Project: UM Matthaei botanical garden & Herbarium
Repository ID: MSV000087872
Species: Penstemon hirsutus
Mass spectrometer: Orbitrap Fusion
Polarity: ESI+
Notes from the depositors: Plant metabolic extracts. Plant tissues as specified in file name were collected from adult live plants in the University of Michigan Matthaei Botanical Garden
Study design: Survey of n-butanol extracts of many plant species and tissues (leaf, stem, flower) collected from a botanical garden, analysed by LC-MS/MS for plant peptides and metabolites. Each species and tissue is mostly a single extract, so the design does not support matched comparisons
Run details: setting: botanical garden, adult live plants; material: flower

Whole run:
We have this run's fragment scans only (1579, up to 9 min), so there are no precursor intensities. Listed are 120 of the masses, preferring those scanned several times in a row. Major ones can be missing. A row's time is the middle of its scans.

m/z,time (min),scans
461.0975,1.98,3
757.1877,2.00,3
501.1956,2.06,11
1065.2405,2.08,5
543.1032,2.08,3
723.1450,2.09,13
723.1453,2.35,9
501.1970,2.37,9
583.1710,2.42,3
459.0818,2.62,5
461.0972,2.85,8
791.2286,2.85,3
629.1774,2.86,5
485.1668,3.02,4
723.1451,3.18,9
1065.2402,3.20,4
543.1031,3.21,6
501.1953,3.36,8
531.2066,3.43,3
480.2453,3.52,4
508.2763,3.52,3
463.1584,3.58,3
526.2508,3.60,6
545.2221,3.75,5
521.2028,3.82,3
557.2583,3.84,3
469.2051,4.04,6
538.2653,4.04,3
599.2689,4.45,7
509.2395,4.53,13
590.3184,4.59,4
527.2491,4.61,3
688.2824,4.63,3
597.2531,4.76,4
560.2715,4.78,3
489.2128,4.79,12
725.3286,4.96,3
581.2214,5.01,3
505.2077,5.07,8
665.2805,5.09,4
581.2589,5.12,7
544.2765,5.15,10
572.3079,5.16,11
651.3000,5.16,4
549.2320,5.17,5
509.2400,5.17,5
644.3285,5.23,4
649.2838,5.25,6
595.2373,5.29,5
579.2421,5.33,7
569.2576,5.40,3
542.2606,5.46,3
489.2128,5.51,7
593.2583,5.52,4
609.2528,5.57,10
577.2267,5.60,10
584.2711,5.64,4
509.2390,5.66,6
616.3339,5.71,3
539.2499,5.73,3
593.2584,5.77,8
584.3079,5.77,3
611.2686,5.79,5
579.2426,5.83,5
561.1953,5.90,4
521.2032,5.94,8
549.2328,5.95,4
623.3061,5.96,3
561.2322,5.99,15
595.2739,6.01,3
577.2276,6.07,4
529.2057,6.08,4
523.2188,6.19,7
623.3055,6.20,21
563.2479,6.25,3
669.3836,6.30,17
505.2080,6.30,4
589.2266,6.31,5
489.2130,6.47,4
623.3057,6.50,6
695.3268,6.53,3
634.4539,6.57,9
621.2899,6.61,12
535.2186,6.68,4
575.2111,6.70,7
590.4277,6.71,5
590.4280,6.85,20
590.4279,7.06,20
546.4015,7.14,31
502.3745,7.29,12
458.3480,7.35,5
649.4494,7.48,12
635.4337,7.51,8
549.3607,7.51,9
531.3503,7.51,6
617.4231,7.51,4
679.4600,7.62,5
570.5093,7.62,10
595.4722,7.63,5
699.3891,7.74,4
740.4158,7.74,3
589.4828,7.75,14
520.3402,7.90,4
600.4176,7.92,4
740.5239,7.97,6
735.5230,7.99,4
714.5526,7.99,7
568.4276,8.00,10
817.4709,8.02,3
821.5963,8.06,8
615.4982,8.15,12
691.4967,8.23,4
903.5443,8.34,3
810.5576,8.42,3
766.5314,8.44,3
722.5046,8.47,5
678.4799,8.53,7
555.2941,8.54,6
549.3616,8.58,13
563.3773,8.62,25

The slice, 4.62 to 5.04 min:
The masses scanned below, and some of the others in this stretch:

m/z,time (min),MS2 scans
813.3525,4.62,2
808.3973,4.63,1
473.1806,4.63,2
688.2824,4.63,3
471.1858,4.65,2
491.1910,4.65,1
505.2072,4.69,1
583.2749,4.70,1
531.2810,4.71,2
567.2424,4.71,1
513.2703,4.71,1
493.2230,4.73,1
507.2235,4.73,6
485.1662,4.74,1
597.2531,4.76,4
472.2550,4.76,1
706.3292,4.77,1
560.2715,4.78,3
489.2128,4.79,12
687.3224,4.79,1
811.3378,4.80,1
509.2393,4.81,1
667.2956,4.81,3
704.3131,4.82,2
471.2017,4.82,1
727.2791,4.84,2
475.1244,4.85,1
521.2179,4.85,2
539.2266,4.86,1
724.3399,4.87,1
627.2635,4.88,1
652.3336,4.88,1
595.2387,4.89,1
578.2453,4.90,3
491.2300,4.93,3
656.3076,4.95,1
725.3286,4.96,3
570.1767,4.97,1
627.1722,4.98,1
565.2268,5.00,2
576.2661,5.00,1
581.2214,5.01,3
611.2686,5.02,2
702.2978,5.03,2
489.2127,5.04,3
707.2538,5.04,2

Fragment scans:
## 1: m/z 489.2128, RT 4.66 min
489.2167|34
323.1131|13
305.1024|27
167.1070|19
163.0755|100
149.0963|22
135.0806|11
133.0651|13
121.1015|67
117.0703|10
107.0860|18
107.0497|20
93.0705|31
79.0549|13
Composition C26H33O9+; not identified further.
Peak assignments: 489.2167 C26H33O9+ (precursor) | 323.1131 C16H19O7+ | 305.1024 C16H17O6+ | 167.1070 C10H15O2+ | 163.0755 C10H11O2+ | 149.0963 C10H13O+ | 135.0806 C9H11O+ | 133.0651 C9H9O+ | 121.1015 C9H13+ | 117.0703 C9H9+ | 107.0860 C8H11+ | 107.0497 C7H7O+ | 93.0705 C7H9+ | 79.0549 C6H7+

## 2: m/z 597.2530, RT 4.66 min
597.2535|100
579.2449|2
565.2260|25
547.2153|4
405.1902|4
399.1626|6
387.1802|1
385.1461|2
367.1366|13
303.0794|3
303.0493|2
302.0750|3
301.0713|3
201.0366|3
Ion C27H42NaO13+, likely [M+Na]+ of C27H42O13; structure open.
Peak assignments: 597.2535 C27H42NaO13+ (precursor) | 579.2449 C27H40NaO12+ loss of H2O | 565.2260 C26H38NaO12+ loss of CH4O | 399.1626 C17H28NaO9+ | 387.1802 C20H28NaO6+ | 385.1461 C16H26NaO9+ | 367.1366 C16H24NaO8+ | 301.0713 C16H13O6+ | 201.0366 C6H10NaO6+

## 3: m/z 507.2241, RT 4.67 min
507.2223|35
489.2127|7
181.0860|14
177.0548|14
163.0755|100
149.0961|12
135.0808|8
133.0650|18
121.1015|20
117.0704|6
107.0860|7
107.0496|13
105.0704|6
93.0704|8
Composition C26H35O10+; not identified further.
Peak assignments: 507.2223 C26H35O10+ (precursor) | 489.2127 C26H33O9+ loss of H2O | 181.0860 C10H13O3+ | 177.0548 C10H9O3+ | 163.0755 C10H11O2+ | 149.0961 C10H13O+ | 135.0808 C9H11O+ | 133.0650 C9H9O+ | 121.1015 C9H13+ | 117.0704 C9H9+ | 107.0860 C8H11+ | 107.0496 C7H7O+ | 105.0704 C8H9+ | 93.0704 C7H9+

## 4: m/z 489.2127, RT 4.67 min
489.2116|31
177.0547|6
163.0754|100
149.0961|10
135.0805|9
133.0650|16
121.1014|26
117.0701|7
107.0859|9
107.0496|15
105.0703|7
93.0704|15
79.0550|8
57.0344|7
Composition C26H33O9+; not identified further.
Peak assignments: 489.2116 C26H33O9+ (precursor) | 177.0547 C10H9O3+ | 163.0754 C10H11O2+ | 149.0961 C10H13O+ | 135.0805 C9H11O+ | 133.0650 C9H9O+ | 121.1014 C9H13+ | 117.0701 C9H9+ | 107.0859 C8H11+ | 107.0496 C7H7O+ | 105.0703 C8H9+ | 93.0704 C7H9+ | 79.0550 C6H7+ | 57.0344 C3H5O+

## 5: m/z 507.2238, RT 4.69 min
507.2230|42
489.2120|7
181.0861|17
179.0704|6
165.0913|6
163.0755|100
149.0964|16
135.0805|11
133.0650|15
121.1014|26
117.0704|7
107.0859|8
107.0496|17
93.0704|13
Composition C26H35O10+; not identified further.
Peak assignments: 507.2230 C26H35O10+ (precursor) | 489.2120 C26H33O9+ loss of H2O | 181.0861 C10H13O3+ | 179.0704 C10H11O3+ | 165.0913 C10H13O2+ | 163.0755 C10H11O2+ | 149.0964 C10H13O+ | 135.0805 C9H11O+ | 133.0650 C9H9O+ | 121.1014 C9H13+ | 117.0704 C9H9+ | 107.0859 C8H11+ | 107.0496 C7H7O+ | 93.0704 C7H9+

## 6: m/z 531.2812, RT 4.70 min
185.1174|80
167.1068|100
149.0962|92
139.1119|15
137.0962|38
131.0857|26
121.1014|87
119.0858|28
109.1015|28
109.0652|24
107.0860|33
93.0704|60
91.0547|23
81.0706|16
Composition C26H43O11+; not identified further.
Peak assignments: 185.1174 C10H17O3+ | 167.1068 C10H15O2+ | 149.0962 C10H13O+ | 139.1119 C9H15O+ | 137.0962 C9H13O+ | 131.0857 C10H11+ | 121.1014 C9H13+ | 119.0858 C9H11+ | 109.1015 C8H13+ | 109.0652 C7H9O+ | 107.0860 C8H11+ | 93.0704 C7H9+ | 91.0547 C7H7+ | 81.0706 C6H9+

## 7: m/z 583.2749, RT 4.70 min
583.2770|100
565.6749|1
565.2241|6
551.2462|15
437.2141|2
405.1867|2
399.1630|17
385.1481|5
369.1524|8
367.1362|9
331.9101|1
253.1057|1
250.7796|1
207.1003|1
Ion C27H44NaO12+, likely [M+Na]+ of C27H44O12; structure open. A better scan would help confirm this.
Peak assignments: 583.2770 C27H44NaO12+ (precursor) | 551.2462 C26H40NaO11+ loss of CH4O | 437.2141 C21H34NaO8+ | 399.1630 C17H28NaO9+ | 369.1524 C16H26NaO8+ | 367.1362 C16H24NaO8+ | 253.1057 C11H18NaO5+ | 207.1003 C10H16NaO3+

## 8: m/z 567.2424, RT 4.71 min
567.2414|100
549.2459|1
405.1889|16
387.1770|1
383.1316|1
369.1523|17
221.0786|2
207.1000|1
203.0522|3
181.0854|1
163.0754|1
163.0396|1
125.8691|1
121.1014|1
Best ion formula, uncertain: C26H40NaO12+.
Peak assignments: 567.2414 C26H40NaO12+ (precursor) | 405.1889 C20H30NaO7+ | 387.1770 C20H28NaO6+ | 383.1316 C16H24NaO9+ | 369.1523 C16H26NaO8+ | 221.0786 C10H14NaO4+ | 207.1000 C10H16NaO3+ | 203.0522 C6H12NaO6+ | 181.0854 C10H13O3+ | 163.0754 C10H11O2+ | 121.1014 C9H13+

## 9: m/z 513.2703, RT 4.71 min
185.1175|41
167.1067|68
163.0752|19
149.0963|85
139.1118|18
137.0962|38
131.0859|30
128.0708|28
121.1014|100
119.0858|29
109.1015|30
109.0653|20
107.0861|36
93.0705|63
Composition C26H41O10+; not identified further.
Peak assignments: 185.1175 C10H17O3+ | 167.1067 C10H15O2+ | 163.0752 C10H11O2+ | 149.0963 C10H13O+ | 139.1118 C9H15O+ | 137.0962 C9H13O+ | 131.0859 C10H11+ | 121.1014 C9H13+ | 119.0858 C9H11+ | 109.1015 C8H13+ | 109.0653 C7H9O+ | 107.0861 C8H11+ | 93.0705 C7H9+

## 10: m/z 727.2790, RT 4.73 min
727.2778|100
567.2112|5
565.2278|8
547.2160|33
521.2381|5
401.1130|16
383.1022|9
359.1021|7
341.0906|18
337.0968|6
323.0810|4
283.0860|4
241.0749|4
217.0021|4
Neutral losses: C6H10O5 to 565.2278, C6H12O6 to 547.2160. No confident formula. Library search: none.

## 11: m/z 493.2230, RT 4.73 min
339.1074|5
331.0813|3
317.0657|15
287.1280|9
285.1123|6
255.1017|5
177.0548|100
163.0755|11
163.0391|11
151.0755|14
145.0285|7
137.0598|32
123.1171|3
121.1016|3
Best ion formula, uncertain: C29H33O7+. A better scan would help confirm this.
Peak assignments: 317.0657 C16H13O7+ | 287.1280 C17H19O4+ | 285.1123 C17H17O4+ | 255.1017 C16H15O3+ | 177.0548 C10H9O3+ | 163.0755 C10H11O2+ | 163.0391 C9H7O3+ | 151.0755 C9H11O2+ | 145.0285 C9H5O2+ | 137.0598 C8H9O2+

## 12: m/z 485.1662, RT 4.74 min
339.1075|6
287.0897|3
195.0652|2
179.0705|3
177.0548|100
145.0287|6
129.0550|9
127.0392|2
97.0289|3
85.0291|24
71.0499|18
Composition C22H29O12+; not identified further.
Peak assignments: 339.1075 C16H19O8+ | 177.0548 C10H9O3+ | 145.0287 C9H5O2+ | 129.0550 C6H9O3+ | 85.0291 C4H5O2+ | 71.0499 C4H7O+

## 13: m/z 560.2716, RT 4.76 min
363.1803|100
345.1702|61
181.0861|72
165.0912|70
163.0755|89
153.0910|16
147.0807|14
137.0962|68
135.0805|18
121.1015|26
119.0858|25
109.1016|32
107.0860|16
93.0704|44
Ion C26H42NO12+, likely [M+NH4]+ of C26H38O12; structure open. Likely class: Prenol lipids.
Peak assignments: 363.1803 C20H27O6+ | 181.0861 C10H13O3+ | 165.0912 C10H13O2+ | 163.0755 C10H11O2+ | 153.0910 C9H13O2+ | 147.0807 C10H11O+ | 137.0962 C9H13O+ | 135.0805 C9H11O+ | 121.1015 C9H13+ | 119.0858 C9H11+ | 109.1016 C8H13+ | 107.0860 C8H11+ | 93.0704 C7H9+

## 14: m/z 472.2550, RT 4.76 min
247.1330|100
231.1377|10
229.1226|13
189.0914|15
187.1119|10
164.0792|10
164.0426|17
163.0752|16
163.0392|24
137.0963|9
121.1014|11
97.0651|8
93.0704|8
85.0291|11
Ion C23H38NO9+, likely [M+NH4]+ of C23H34O9; structure open. A better scan would help confirm this.
Peak assignments: 247.1330 C15H19O3+ | 231.1377 C15H19O2+ | 229.1226 C15H17O2+ | 189.0914 C12H13O2+ | 187.1119 C13H15O+ | 163.0752 C10H11O2+ | 163.0392 C9H7O3+ | 137.0963 C9H13O+ | 121.1014 C9H13+ | 97.0651 C6H9O+ | 93.0704 C7H9+ | 85.0291 C4H5O2+

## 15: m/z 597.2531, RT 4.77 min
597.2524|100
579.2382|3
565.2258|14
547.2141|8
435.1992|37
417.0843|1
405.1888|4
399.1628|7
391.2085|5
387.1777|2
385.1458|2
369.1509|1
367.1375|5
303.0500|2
Ion C27H42NaO13+, likely [M+Na]+ of C27H42O13; structure open.
Peak assignments: 597.2524 C27H42NaO13+ (precursor) | 565.2258 C26H38NaO12+ loss of CH4O | 435.1992 C21H32NaO8+ | 405.1888 C20H30NaO7+ | 399.1628 C17H28NaO9+ | 391.2085 C20H32NaO6+ | 387.1777 C20H28NaO6+ | 385.1458 C16H26NaO9+ | 303.0500 C15H11O7+

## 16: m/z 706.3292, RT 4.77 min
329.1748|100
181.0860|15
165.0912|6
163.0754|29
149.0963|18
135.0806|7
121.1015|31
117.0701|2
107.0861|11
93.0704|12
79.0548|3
Ion C32H52NO16+, likely [M+NH4]+ of C32H48O16; structure open. A better scan would help confirm this.
Peak assignments: 329.1748 C20H25O4+ | 181.0860 C10H13O3+ | 165.0912 C10H13O2+ | 163.0754 C10H11O2+ | 149.0963 C10H13O+ | 135.0806 C9H11O+ | 121.1015 C9H13+ | 107.0861 C8H11+ | 93.0704 C7H9+

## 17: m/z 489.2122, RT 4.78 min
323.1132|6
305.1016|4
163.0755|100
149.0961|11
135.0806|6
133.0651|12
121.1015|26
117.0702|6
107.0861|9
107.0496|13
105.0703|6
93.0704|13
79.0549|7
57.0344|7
Composition C26H33O9+; not identified further.
Peak assignments: 323.1132 C16H19O7+ | 305.1016 C16H17O6+ | 163.0755 C10H11O2+ | 149.0961 C10H13O+ | 135.0806 C9H11O+ | 133.0651 C9H9O+ | 121.1015 C9H13+ | 117.0702 C9H9+ | 107.0861 C8H11+ | 107.0496 C7H7O+ | 105.0703 C8H9+ | 93.0704 C7H9+ | 79.0549 C6H7+ | 57.0344 C3H5O+

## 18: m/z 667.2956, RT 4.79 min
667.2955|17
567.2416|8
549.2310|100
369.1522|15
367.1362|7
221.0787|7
Ion C31H48NaO14+, likely [M+Na]+ of C31H48O14; structure open. Likely class: Prenol lipids.
Peak assignments: 667.2955 C31H48NaO14+ (precursor) | 567.2416 C26H40NaO12+ | 549.2310 C26H38NaO11+ | 369.1522 C16H26NaO8+ | 367.1362 C16H24NaO8+ | 221.0787 C10H14NaO4+

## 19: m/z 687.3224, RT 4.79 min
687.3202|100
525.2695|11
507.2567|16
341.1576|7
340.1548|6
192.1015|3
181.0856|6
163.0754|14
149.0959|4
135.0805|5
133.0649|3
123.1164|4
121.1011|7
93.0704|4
Neutral losses: C6H10O5 to 525.2695. Fragments with one fitting formula: 123.1164 C9H15+, 121.1011 C9H13+, 93.0704 C7H9+. No confident formula. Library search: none.

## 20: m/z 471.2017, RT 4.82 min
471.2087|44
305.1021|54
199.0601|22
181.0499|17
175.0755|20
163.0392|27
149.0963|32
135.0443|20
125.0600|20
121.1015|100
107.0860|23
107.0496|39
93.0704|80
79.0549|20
Best ion formula, uncertain: C26H31O8+.
Peak assignments: 305.1021 C16H17O6+ | 199.0601 C9H11O5+ | 181.0499 C9H9O4+ | 175.0755 C11H11O2+ | 163.0392 C9H7O3+ | 149.0963 C10H13O+ | 135.0443 C8H7O2+ | 125.0600 C7H9O2+ | 121.1015 C9H13+ | 107.0860 C8H11+ | 107.0496 C7H7O+ | 93.0704 C7H9+ | 79.0549 C6H7+

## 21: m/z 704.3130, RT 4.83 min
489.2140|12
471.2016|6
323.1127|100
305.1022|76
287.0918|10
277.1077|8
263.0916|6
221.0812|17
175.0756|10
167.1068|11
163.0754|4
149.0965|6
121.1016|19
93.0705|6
Ion C32H50NO16+, likely [M+NH4]+ of C32H46O16; structure open.
Peak assignments: 323.1127 C16H19O7+ | 305.1022 C16H17O6+ | 287.0918 C16H15O5+ | 277.1077 C15H17O5+ | 263.0916 C14H15O5+ | 221.0812 C12H13O4+ | 175.0756 C11H11O2+ | 167.1068 C10H15O2+ | 163.0754 C10H11O2+ | 149.0965 C10H13O+ | 121.1016 C9H13+ | 93.0705 C7H9+

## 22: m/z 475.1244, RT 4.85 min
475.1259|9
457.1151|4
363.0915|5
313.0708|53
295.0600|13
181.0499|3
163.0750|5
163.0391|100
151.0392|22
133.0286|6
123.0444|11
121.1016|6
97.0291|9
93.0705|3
Best ion formula, uncertain: C23H23O11+.
Peak assignments: 475.1259 C23H23O11+ (precursor) | 457.1151 C23H21O10+ loss of H2O | 313.0708 C17H13O6+ | 295.0600 C17H11O5+ | 163.0750 C10H11O2+ | 163.0391 C9H7O3+ | 151.0392 C8H7O3+ | 133.0286 C8H5O2+ | 123.0444 C7H7O2+ | 121.1016 C9H13+ | 97.0291 C5H5O2+

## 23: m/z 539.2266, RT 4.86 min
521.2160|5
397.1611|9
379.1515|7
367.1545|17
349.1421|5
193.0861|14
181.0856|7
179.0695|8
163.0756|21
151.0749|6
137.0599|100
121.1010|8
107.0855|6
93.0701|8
Ion C30H35O9+, likely [M+H]+ of C30H34O9; structure open.
Structure candidates for C30H34O9 [M+H]+, most likely first: 0.06 COc1cc(CC(CO)c2cc(CC3COC(=O)C3Cc3ccc(O)c(OC)c3)cc(OC)c2O)ccc1O (in silico) | 0.05 Spathulatol, COc1cc(C2Oc3c(OC)cc4c(c3C2CO)C(c2ccc(O)c(OC)c2)C(CO)C(CO)C4)ccc1O | 0.89 none of these
Peak assignments: 521.2160 C30H33O8+ loss of H2O | 367.1545 C22H23O5+ | 193.0861 C11H13O3+ | 181.0856 C10H13O3+ | 163.0756 C10H11O2+ | 151.0749 C9H11O2+ | 137.0599 C8H9O2+ | 121.1010 C9H13+ | 107.0855 C8H11+ | 93.0701 C7H9+

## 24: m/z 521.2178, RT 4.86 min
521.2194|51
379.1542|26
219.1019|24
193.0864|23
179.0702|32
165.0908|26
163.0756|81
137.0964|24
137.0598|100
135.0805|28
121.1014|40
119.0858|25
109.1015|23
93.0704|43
Elutes with scan 23, and the two masses fit one molecule, C30H34O9, as [M+H]+ there and [M+H-H2O]+ here. So this ion is probably C30H33O8+.
Peak assignments: 521.2194 C30H33O8+ (precursor) | 379.1542 C23H23O5+ | 219.1019 C13H15O3+ | 193.0864 C11H13O3+ | 179.0702 C10H11O3+ | 165.0908 C10H13O2+ | 163.0756 C10H11O2+ | 137.0964 C9H13O+ | 137.0598 C8H9O2+ | 135.0805 C9H11O+ | 121.1014 C9H13+ | 119.0858 C9H11+ | 109.1015 C8H13+ | 93.0704 C7H9+

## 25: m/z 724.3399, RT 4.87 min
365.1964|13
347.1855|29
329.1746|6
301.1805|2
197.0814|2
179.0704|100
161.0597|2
Ranked ion formulas (unconfirmed): C32H54NO17+, score 0.88. If right, neutral C32H50O17, [M+NH4]+. Under C32H54NO17+: fragment formulas: 365.1964 C20H29O6+, 347.1855 C20H27O5+, 329.1746 C20H25O4+, 179.0704 C10H11O3+. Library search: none.

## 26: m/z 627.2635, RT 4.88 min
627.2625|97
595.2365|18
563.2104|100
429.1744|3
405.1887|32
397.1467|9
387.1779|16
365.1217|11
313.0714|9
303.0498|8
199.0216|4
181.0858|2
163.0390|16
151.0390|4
Ion C28H44NaO14+, likely [M+Na]+ of C28H44O14; structure open. This ion alone may not settle the call.
Peak assignments: 627.2625 C28H44NaO14+ (precursor) | 595.2365 C27H40NaO13+ loss of CH4O | 405.1887 C20H30NaO7+ | 397.1467 C17H26NaO9+ | 387.1779 C20H28NaO6+ | 365.1217 C16H22NaO8+ | 313.0714 C17H13O6+ | 303.0498 C15H11O7+ | 199.0216 C6H8NaO6+ | 163.0390 C9H7O3+ | 151.0390 C8H7O3+

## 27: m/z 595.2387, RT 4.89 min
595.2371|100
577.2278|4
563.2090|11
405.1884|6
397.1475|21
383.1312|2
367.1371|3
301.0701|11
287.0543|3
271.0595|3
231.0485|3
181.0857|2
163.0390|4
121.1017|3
Composition C29H39O13+; not identified further. A better scan would help confirm this.

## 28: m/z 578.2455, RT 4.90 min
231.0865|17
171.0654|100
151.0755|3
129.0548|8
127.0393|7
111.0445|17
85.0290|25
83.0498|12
Ion C25H40NO14+, likely [M+NH4]+ of C25H36O14; structure open. Likely class: Organooxygen compounds.
Peak assignments: 231.0865 C10H15O6+ | 171.0654 C8H11O4+ | 129.0548 C6H9O3+ | 127.0393 C6H7O3+ | 111.0445 C6H7O2+ | 85.0290 C4H5O2+ | 83.0498 C5H7O+

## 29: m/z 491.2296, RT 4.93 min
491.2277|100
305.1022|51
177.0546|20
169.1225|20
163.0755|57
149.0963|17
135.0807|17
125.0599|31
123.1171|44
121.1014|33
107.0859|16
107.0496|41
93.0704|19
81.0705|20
Best ion formula, uncertain: C26H35O9+. A better scan would help confirm this.
Peak assignments: 491.2277 C26H35O9+ (precursor) | 305.1022 C16H17O6+ | 177.0546 C10H9O3+ | 169.1225 C10H17O2+ | 163.0755 C10H11O2+ | 149.0963 C10H13O+ | 135.0807 C9H11O+ | 125.0599 C7H9O2+ | 123.1171 C9H15+ | 121.1014 C9H13+ | 107.0859 C8H11+ | 107.0496 C7H7O+ | 93.0704 C7H9+ | 81.0705 C6H9+

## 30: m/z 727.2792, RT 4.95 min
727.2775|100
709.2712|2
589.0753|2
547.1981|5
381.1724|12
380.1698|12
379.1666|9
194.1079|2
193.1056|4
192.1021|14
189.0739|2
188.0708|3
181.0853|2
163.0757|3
Neutral losses: H2O to 709.2712. Ranked ion formulas (unconfirmed): C39H43N4O8S+, score 0.08. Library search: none.

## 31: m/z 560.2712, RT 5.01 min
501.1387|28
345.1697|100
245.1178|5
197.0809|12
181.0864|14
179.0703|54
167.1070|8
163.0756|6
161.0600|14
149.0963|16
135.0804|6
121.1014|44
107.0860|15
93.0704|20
Best ion formula, uncertain: C26H42NO12+.
Structure candidates for C26H38O12 [M+NH4]+, most likely first: 0.17 CC(=CCO)CCC=C(C)C(=O)OCC1OC(OC2OC=C(C(=O)O)C3CCC(C)(O)C23)C(O)C(O)C1O | 0.05 C=CC(C)(O)CCC=C(C)C(=O)OCC1OC(OC2OC=C(C(=O)O)C3CCC(C)(O)C23)C(O)C(O)C1O | 0.04 CC(=CCO)CCC=C(C)C(=O)OC1(C)CCC2(O)C(C=O)=COC(OC3OC(CO)C(O)C(O)C3O)C12 | 0.74 none of these
Peak assignments: 245.1178 C15H17O3+ | 197.0809 C10H13O4+ | 181.0864 C10H13O3+ | 179.0703 C10H11O3+ | 167.1070 C10H15O2+ | 163.0756 C10H11O2+ | 161.0600 C10H9O2+ | 149.0963 C10H13O+ | 135.0804 C9H11O+ | 121.1014 C9H13+ | 107.0860 C8H11+ | 93.0704 C7H9+

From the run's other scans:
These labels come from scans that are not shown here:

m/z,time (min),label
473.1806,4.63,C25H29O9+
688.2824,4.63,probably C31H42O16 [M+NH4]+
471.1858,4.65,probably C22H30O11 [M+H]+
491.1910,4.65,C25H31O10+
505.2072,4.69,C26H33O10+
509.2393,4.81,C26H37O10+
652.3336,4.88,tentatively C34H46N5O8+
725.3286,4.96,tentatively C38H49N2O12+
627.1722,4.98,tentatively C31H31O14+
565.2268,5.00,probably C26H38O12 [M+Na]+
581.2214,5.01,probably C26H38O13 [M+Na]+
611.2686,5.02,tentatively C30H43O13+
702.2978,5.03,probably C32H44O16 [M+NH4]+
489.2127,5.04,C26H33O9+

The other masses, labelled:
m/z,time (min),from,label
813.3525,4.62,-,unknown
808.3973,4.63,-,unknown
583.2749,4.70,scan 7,probably C27H44O12 [M+Na]+
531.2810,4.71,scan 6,C26H43O11+
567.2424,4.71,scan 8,tentatively C26H40NaO12+
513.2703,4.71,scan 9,C26H41O10+
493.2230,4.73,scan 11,tentatively C29H33O7+
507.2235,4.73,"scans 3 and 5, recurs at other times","C26H35O10+ (perhaps background, or a peak's tail)"
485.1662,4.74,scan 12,C22H29O12+
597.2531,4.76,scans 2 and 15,probably C27H42O13 [M+Na]+
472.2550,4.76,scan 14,probably C23H34O9 [M+NH4]+
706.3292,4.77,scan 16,probably C32H48O16 [M+NH4]+
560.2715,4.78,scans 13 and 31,probably C26H38O12 [M+NH4]+
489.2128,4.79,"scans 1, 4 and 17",C26H33O9+
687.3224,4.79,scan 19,unknown
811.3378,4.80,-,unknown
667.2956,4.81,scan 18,probably C31H48O14 [M+Na]+
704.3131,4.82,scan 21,probably C32H46O16 [M+NH4]+
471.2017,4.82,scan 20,tentatively C26H31O8+
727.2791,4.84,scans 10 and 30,unknown
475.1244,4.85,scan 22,tentatively C23H23O11+
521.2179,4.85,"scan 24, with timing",probably [M+H-H2O]+ of the molecule that gives 539.2266 (C30H34O9)
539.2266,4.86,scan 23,probably C30H34O9 [M+H]+
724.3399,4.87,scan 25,unknown
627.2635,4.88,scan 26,probably C28H44O14 [M+Na]+
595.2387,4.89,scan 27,probably C29H39O13+
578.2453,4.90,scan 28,probably C25H36O14 [M+NH4]+
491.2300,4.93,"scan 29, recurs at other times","tentatively C26H35O9+ (perhaps background, or a peak's tail)"
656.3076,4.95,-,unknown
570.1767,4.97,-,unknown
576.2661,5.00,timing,probably [M+NH4]+ of the molecule that gives 581.2214 (C26H38O13)
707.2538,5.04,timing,probably [M+Na]+ of the molecule that gives 702.2978 (C32H44O16)

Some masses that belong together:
- At 4.86 min, 2 masses probably come from one molecule, C30H34O9: 539.2266 [M+H]+ and 521.2179 [M+H-H2O]+.
- At 5.01 min, 2 masses probably come from one molecule, C26H38O13: 581.2214 [M+Na]+ and 576.2661 [M+NH4]+.
- At 5.03 min, 2 masses probably come from one molecule, C32H44O16: 702.2978 [M+NH4]+ and 707.2538 [M+Na]+.